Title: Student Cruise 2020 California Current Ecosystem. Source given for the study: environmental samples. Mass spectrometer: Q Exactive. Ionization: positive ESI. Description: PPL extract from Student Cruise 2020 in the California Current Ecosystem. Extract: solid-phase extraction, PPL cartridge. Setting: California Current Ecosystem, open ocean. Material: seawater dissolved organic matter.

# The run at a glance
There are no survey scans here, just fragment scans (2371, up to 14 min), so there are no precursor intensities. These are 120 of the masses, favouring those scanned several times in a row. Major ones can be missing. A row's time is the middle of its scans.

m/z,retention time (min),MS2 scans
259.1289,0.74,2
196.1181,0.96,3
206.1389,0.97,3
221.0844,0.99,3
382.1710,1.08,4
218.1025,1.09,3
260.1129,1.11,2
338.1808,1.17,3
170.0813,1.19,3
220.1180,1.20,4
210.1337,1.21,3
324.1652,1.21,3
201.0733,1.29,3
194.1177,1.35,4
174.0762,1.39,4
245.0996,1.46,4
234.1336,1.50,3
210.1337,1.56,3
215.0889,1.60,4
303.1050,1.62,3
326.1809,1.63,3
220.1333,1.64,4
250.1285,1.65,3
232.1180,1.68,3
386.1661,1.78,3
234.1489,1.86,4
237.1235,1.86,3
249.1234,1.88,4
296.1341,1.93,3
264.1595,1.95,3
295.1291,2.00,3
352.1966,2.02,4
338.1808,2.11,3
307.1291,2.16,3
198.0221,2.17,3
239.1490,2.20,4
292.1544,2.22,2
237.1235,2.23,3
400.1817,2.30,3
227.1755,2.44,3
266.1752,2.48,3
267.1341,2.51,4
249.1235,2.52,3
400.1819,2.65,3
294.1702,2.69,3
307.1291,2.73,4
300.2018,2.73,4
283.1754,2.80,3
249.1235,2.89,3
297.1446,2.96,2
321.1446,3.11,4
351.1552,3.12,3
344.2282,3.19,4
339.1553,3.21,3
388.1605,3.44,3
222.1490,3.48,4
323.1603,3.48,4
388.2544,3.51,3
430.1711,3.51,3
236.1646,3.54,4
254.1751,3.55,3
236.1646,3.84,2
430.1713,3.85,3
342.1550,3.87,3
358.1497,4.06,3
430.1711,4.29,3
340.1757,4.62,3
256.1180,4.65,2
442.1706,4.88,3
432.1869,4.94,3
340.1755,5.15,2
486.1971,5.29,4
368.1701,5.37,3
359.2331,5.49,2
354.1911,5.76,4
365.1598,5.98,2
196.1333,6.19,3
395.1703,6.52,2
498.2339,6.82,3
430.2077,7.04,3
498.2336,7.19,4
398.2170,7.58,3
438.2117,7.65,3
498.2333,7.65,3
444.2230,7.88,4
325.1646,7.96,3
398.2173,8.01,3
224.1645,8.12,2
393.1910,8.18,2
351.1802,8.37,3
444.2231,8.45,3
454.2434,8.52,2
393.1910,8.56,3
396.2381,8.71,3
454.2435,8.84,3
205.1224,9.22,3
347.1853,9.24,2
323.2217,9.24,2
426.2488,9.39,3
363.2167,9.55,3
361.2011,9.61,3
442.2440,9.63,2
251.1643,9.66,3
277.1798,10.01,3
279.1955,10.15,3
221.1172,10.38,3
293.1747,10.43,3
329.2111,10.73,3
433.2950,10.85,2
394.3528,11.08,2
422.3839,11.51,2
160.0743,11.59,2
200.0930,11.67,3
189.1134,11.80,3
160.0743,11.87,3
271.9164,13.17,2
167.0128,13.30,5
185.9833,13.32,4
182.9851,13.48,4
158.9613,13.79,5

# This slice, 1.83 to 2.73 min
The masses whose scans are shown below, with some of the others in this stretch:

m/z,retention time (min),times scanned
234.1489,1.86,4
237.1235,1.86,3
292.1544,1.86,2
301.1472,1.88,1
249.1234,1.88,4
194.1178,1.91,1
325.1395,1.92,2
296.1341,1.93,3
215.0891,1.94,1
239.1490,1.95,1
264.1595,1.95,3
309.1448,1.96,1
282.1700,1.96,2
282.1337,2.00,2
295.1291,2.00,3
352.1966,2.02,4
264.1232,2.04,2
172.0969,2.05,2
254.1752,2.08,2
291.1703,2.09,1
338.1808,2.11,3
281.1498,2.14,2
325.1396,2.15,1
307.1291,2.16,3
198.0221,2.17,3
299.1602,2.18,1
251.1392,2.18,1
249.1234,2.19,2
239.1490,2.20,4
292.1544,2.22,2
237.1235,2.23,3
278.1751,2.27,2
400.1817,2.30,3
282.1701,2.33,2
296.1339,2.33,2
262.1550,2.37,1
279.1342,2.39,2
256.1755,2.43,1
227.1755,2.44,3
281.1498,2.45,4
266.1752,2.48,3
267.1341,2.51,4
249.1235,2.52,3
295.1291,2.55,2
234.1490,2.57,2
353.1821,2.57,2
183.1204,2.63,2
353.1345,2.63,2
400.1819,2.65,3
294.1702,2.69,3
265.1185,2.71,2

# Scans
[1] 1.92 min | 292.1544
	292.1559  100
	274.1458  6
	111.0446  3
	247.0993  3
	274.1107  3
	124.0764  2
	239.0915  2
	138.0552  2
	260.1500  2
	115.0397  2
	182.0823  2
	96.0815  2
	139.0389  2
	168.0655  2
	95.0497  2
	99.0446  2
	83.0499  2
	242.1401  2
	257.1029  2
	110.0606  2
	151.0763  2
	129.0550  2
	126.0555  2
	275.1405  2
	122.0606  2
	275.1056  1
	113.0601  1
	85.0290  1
Precursor loses H2O to 274.1458. Composition C16H22NO4+; not identified further.

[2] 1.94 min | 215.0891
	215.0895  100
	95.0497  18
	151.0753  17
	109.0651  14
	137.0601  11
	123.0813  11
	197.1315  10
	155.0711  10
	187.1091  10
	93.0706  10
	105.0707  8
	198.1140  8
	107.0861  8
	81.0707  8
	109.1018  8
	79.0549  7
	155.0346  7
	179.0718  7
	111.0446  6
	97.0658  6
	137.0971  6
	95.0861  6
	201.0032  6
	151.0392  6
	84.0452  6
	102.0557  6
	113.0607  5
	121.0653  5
Tentative composition C8H16NaO5+. This scan alone may not settle the call.

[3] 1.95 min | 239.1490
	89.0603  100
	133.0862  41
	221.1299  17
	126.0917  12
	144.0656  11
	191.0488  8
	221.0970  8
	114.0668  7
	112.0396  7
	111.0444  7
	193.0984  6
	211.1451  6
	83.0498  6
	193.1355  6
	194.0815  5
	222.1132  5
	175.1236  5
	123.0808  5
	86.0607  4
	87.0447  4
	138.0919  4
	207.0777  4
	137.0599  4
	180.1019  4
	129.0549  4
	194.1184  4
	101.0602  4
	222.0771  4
Small ions: 133.0862 C6H13O3+, 126.0917 C7H12NO+, 114.0668 C4H8N3O+, 112.0396 C5H6NO2+, 89.0603 C4H9O2+. Possible markers: 133.0862 (polyethylene glycol unit), 89.0603 (polyethylene glycol unit).

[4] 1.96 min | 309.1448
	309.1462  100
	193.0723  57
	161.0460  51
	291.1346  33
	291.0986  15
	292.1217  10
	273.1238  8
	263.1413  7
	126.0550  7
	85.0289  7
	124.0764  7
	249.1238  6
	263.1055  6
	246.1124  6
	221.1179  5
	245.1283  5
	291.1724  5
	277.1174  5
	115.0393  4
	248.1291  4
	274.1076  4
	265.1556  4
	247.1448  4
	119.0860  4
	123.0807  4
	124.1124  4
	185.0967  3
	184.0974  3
Precursor loses H2O to 291.1346, 2 H2O to 273.1238, CH2O2 to 263.1413, C2H4O2 to 249.1238. Composition C15H21N2O5+; not identified further. This scan alone may not settle the call.

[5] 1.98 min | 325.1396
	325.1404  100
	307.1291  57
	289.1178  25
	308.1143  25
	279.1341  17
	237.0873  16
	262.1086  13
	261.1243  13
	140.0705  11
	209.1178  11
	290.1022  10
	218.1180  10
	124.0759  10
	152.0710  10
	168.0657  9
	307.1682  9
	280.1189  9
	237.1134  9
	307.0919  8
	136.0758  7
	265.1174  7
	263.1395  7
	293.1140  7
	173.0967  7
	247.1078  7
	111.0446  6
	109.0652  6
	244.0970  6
Precursor loses NH3 to 308.1143, H2O to 307.1291, CH2O2 to 279.1341, CH2O2 + H2O to 261.1243. Peaks explained: 308.1143 C15H18NO6+, 307.1291 C15H19N2O5+, 279.1341 C14H19N2O4+, 237.0873 C11H13N2O4+. Likely formula C15H20N2O6 ([M+H]+, ion C15H21N2O6+).

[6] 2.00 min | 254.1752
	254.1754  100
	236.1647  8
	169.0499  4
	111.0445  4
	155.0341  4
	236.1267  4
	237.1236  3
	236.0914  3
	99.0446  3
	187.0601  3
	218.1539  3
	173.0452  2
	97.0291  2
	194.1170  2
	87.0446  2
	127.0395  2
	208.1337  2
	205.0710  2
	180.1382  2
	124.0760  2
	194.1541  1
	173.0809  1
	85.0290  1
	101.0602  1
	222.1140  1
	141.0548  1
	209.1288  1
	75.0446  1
Precursor loses H2O to 236.1647, 2 H2O to 218.1539, C2H6O to 208.1337, C2H4O2 to 194.1541. Small ions: 127.0395 C6H7O3+, 111.0445 C6H7O2+, 99.0446 C5H7O2+, 97.0291 C5H5O2+, 87.0446 C4H7O2+.

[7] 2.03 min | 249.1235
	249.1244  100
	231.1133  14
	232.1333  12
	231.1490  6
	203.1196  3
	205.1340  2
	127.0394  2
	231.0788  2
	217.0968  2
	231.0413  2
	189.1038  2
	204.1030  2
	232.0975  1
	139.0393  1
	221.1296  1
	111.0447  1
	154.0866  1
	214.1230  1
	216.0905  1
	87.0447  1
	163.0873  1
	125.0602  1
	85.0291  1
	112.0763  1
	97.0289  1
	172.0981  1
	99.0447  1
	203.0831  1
Precursor loses H2O to 231.1133, CH4O to 217.0968, CO2 to 205.1340, CH2O2 to 203.1196. Composition C13H17N2O3+; not identified further.

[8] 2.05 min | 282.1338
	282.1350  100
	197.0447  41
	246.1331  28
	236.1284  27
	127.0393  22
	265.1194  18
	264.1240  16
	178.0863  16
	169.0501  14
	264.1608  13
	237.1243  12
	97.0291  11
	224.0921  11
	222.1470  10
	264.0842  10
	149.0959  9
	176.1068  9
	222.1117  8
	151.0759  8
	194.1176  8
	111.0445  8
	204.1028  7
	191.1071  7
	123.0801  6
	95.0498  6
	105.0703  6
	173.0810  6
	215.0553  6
Precursor loses H2O to 264.1240, CH2O2 to 236.1284. Fragment formulas: 236.1284 C13H18NO3+, 197.0447 C9H9O5+. [M+H]+ of C14H19NO5; a weak lead is CC(=O)CC(C)NC(Cc1ccc(O)c(O)c1)C(=O)O or something close to it.

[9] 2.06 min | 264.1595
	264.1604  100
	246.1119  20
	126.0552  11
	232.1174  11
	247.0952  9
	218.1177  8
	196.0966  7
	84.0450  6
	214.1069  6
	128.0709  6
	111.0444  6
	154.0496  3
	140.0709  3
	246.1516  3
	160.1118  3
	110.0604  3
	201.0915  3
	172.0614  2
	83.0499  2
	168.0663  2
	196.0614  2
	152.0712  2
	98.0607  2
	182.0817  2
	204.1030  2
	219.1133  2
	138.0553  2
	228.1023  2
Precursor loses C2H6O to 218.1177, C5H8 to 196.0966. Tentative composition C15H22NO3+. This scan alone may not settle the call.

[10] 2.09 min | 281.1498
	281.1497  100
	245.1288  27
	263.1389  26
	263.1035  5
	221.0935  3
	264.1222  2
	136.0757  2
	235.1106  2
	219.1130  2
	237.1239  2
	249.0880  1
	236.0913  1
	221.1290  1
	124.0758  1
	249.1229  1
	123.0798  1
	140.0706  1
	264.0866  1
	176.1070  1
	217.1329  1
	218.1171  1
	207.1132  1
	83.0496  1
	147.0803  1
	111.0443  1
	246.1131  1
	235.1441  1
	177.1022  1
Precursor loses 2 H2O to 245.1288. Composition C14H21N2O4+; not identified further.

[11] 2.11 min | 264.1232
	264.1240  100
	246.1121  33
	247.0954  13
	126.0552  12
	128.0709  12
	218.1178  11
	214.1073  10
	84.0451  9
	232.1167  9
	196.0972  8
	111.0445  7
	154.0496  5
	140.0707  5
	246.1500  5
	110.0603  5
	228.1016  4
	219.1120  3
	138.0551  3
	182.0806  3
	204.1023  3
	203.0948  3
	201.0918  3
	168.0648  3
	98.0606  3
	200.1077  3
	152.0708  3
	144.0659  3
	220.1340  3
Precursor loses CH2O2 to 218.1178. Peaks explained: 218.1178 C13H16NO2+, 214.1073 C10H16NO4+, 196.0972 C10H14NO3+, 128.0709 C6H10NO2+, 126.0552 C6H8NO2+, 84.0451 C4H6NO+. Composition C14H18NO4+; not identified further.

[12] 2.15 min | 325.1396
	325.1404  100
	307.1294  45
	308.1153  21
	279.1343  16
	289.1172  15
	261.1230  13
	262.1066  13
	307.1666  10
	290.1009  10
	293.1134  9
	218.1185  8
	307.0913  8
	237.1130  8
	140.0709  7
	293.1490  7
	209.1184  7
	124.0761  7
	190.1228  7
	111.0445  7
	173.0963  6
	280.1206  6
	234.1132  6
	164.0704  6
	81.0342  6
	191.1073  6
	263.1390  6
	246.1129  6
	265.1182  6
Precursor loses H2O to 307.1294, CH4O to 293.1134, CH2O2 to 279.1343. Likely formula C15H20N2O6 ([M+H]+, ion C15H21N2O6+).

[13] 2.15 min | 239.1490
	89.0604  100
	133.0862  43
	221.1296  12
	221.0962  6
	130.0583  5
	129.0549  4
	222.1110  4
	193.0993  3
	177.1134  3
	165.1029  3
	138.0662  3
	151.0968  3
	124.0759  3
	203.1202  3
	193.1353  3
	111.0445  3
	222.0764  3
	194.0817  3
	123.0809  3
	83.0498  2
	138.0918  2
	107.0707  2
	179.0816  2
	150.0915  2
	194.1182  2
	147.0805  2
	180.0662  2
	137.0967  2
Assigned ions: 133.0862 C6H13O3+, 129.0549 C6H9O3+, 89.0604 C4H9O2+. Likely pentaethylene glycol, OCCOCCOCCOCCOCCO (C10H22O6, [M+H]+). Class: Organooxygen compounds.
Ranked candidates for C10H22O6 [M+H]+:
- pentaethylene glycol, OCCOCCOCCOCCOCCO 0.76
- other 0.24

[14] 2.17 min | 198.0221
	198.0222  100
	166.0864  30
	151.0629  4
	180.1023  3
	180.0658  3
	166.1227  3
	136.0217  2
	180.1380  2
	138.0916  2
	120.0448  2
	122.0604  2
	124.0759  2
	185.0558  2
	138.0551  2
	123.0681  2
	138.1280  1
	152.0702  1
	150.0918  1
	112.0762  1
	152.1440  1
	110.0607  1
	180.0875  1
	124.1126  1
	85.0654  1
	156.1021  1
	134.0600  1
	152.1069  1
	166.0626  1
Small ions: 138.0551 C7H8NO2+, 122.0604 C7H8NO+.

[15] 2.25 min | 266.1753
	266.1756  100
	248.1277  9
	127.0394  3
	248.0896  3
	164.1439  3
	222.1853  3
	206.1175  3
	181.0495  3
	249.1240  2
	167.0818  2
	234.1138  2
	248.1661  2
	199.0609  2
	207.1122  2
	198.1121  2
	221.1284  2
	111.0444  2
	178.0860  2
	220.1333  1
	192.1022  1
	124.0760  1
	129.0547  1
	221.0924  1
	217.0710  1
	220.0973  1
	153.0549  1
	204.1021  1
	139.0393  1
Precursor loses H2O to 248.1661, CO2 to 222.1853, C2H6O to 220.1333. Tentative composition C15H24NO3+.

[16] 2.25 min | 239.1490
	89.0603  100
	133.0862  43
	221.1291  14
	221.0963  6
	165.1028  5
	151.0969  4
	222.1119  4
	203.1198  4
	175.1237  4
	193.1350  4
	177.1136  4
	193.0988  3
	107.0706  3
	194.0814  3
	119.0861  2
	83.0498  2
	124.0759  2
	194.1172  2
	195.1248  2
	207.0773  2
Likely pentaethylene glycol, OCCOCCOCCOCCOCCO (C10H22O6, [M+H]+). Class: Organooxygen compounds.
Ranked candidates for C10H22O6 [M+H]+:
- pentaethylene glycol, OCCOCCOCCOCCOCCO 0.77
- other 0.23

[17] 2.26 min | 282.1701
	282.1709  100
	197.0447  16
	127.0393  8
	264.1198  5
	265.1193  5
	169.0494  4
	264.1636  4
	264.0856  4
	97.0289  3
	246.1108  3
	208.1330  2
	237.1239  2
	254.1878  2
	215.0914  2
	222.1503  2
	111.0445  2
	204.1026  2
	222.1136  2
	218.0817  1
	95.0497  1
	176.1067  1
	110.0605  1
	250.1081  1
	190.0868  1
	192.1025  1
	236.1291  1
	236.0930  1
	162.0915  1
Precursor loses C2H4O2 to 222.1503. Assigned product ions: 208.1330 C12H18NO2+, 169.0494 C8H9O4+, 127.0393 C6H7O3+, 97.0289 C5H5O2+. Composition C15H24NO4+; not identified further.

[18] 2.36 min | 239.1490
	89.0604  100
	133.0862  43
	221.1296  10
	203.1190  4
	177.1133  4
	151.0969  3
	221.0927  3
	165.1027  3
Assigned product ions: 133.0862 C6H13O3+, 89.0604 C4H9O2+. Likely pentaethylene glycol, OCCOCCOCCOCCOCCO (C10H22O6, [M+H]+). Class: Organooxygen compounds.
Ranked candidates for C10H22O6 [M+H]+:
- pentaethylene glycol, OCCOCCOCCOCCOCCO 0.82
- other 0.18

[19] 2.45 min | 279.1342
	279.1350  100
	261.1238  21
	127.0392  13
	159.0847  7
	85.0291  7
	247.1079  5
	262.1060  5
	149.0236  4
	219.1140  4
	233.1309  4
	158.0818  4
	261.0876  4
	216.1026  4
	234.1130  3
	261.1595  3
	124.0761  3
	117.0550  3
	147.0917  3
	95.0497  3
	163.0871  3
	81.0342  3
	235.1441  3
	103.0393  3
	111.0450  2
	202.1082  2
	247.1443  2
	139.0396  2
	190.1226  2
Precursor loses H2O to 261.1238, CH4O to 247.1079, CH3NO to 234.1130, C2H4O2 to 219.1140. Assigned product ions: 261.1238 C14H17N2O3+, 127.0392 C6H7O3+. Tentative composition C14H19N2O4+.

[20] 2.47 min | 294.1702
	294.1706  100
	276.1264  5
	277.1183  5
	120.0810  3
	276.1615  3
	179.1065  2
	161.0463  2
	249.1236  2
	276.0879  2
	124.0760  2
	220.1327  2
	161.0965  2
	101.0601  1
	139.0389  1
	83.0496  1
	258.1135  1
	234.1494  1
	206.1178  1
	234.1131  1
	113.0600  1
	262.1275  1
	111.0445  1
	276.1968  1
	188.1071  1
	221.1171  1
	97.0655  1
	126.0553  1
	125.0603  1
Precursor loses H2O to 276.1615, C2H4O2 to 234.1494. Fragment formulas: 179.1065 C11H15O2+, 161.0965 C11H13O+, 124.0760 C7H10NO+, 120.0810 C8H10N+. Tentative composition C16H24NO4+.

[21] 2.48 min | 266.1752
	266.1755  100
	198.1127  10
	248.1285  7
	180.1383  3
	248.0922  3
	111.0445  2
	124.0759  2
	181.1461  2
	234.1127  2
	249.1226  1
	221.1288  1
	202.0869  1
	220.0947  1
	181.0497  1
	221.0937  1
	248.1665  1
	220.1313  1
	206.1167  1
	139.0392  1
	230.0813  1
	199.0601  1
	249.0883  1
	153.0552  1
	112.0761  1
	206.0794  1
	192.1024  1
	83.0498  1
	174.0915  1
Precursor loses H2O to 248.1665, C5H8 to 198.1127. Tentative composition C15H24NO3+.

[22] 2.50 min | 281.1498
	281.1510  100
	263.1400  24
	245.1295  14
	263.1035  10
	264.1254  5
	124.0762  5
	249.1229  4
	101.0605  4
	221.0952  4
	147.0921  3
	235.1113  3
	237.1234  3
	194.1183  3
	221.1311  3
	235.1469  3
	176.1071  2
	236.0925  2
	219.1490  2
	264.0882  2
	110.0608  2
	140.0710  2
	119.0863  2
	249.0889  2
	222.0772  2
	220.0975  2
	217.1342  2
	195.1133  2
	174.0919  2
Precursor loses H2O to 263.1400, 2 H2O to 245.1295, C2H7N to 236.0925. Tentative composition C14H21N2O4+.

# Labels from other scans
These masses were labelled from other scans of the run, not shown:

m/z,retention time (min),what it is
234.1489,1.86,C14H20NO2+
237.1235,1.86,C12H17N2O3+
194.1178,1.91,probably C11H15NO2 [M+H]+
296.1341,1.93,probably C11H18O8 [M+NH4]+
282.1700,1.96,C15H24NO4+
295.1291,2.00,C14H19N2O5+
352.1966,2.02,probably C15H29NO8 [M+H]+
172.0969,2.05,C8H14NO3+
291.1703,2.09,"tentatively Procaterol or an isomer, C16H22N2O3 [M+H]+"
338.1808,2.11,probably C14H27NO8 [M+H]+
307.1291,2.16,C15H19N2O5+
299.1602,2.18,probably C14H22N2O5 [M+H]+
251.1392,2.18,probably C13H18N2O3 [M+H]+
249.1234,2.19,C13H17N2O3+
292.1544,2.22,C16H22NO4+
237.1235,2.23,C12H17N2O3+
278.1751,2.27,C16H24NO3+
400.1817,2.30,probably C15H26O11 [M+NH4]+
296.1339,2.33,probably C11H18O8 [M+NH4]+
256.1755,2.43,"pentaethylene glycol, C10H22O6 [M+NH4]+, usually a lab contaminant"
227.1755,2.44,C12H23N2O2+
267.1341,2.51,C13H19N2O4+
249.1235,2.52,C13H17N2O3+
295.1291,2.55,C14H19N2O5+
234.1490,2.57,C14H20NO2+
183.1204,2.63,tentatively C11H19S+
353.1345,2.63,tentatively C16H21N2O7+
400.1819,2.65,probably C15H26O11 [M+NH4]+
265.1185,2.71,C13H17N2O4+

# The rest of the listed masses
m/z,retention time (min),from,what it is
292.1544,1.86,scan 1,C16H22NO4+
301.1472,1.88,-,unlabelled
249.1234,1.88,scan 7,probably C13H17N2O3+
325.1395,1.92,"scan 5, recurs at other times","probably C15H20N2O6 [M+H]+ (perhaps background, or a peak's tail)"
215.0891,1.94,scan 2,tentatively C8H16NaO5+
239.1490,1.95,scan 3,unlabelled
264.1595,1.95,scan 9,tentatively C15H22NO3+
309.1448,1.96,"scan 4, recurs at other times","probably C15H21N2O5+ (perhaps background, or a peak's tail)"
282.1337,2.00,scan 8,"tentatively CC(=O)CC(C)NC(Cc1ccc(O)c(O)c1)C(=O)O or an isomer, C14H19NO5 [M+H]+"
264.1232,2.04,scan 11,C14H18NO4+
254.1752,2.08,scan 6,unlabelled
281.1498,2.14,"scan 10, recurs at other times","probably C14H21N2O4+ (perhaps background, or a peak's tail)"
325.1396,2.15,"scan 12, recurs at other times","probably C15H20N2O6 [M+H]+ (perhaps background, or a peak's tail)"
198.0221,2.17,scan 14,unlabelled
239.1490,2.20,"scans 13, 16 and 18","likely pentaethylene glycol, C10H22O6 [M+H]+, usually a lab contaminant"
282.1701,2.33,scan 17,probably C15H24NO4+
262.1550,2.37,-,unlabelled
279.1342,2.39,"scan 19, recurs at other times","tentatively C14H19N2O4+ (perhaps background, or a peak's tail)"
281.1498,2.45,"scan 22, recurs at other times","tentatively C14H21N2O4+ (perhaps background, or a peak's tail)"
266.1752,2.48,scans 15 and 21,tentatively C15H24NO3+
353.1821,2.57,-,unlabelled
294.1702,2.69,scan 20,tentatively C16H24NO4+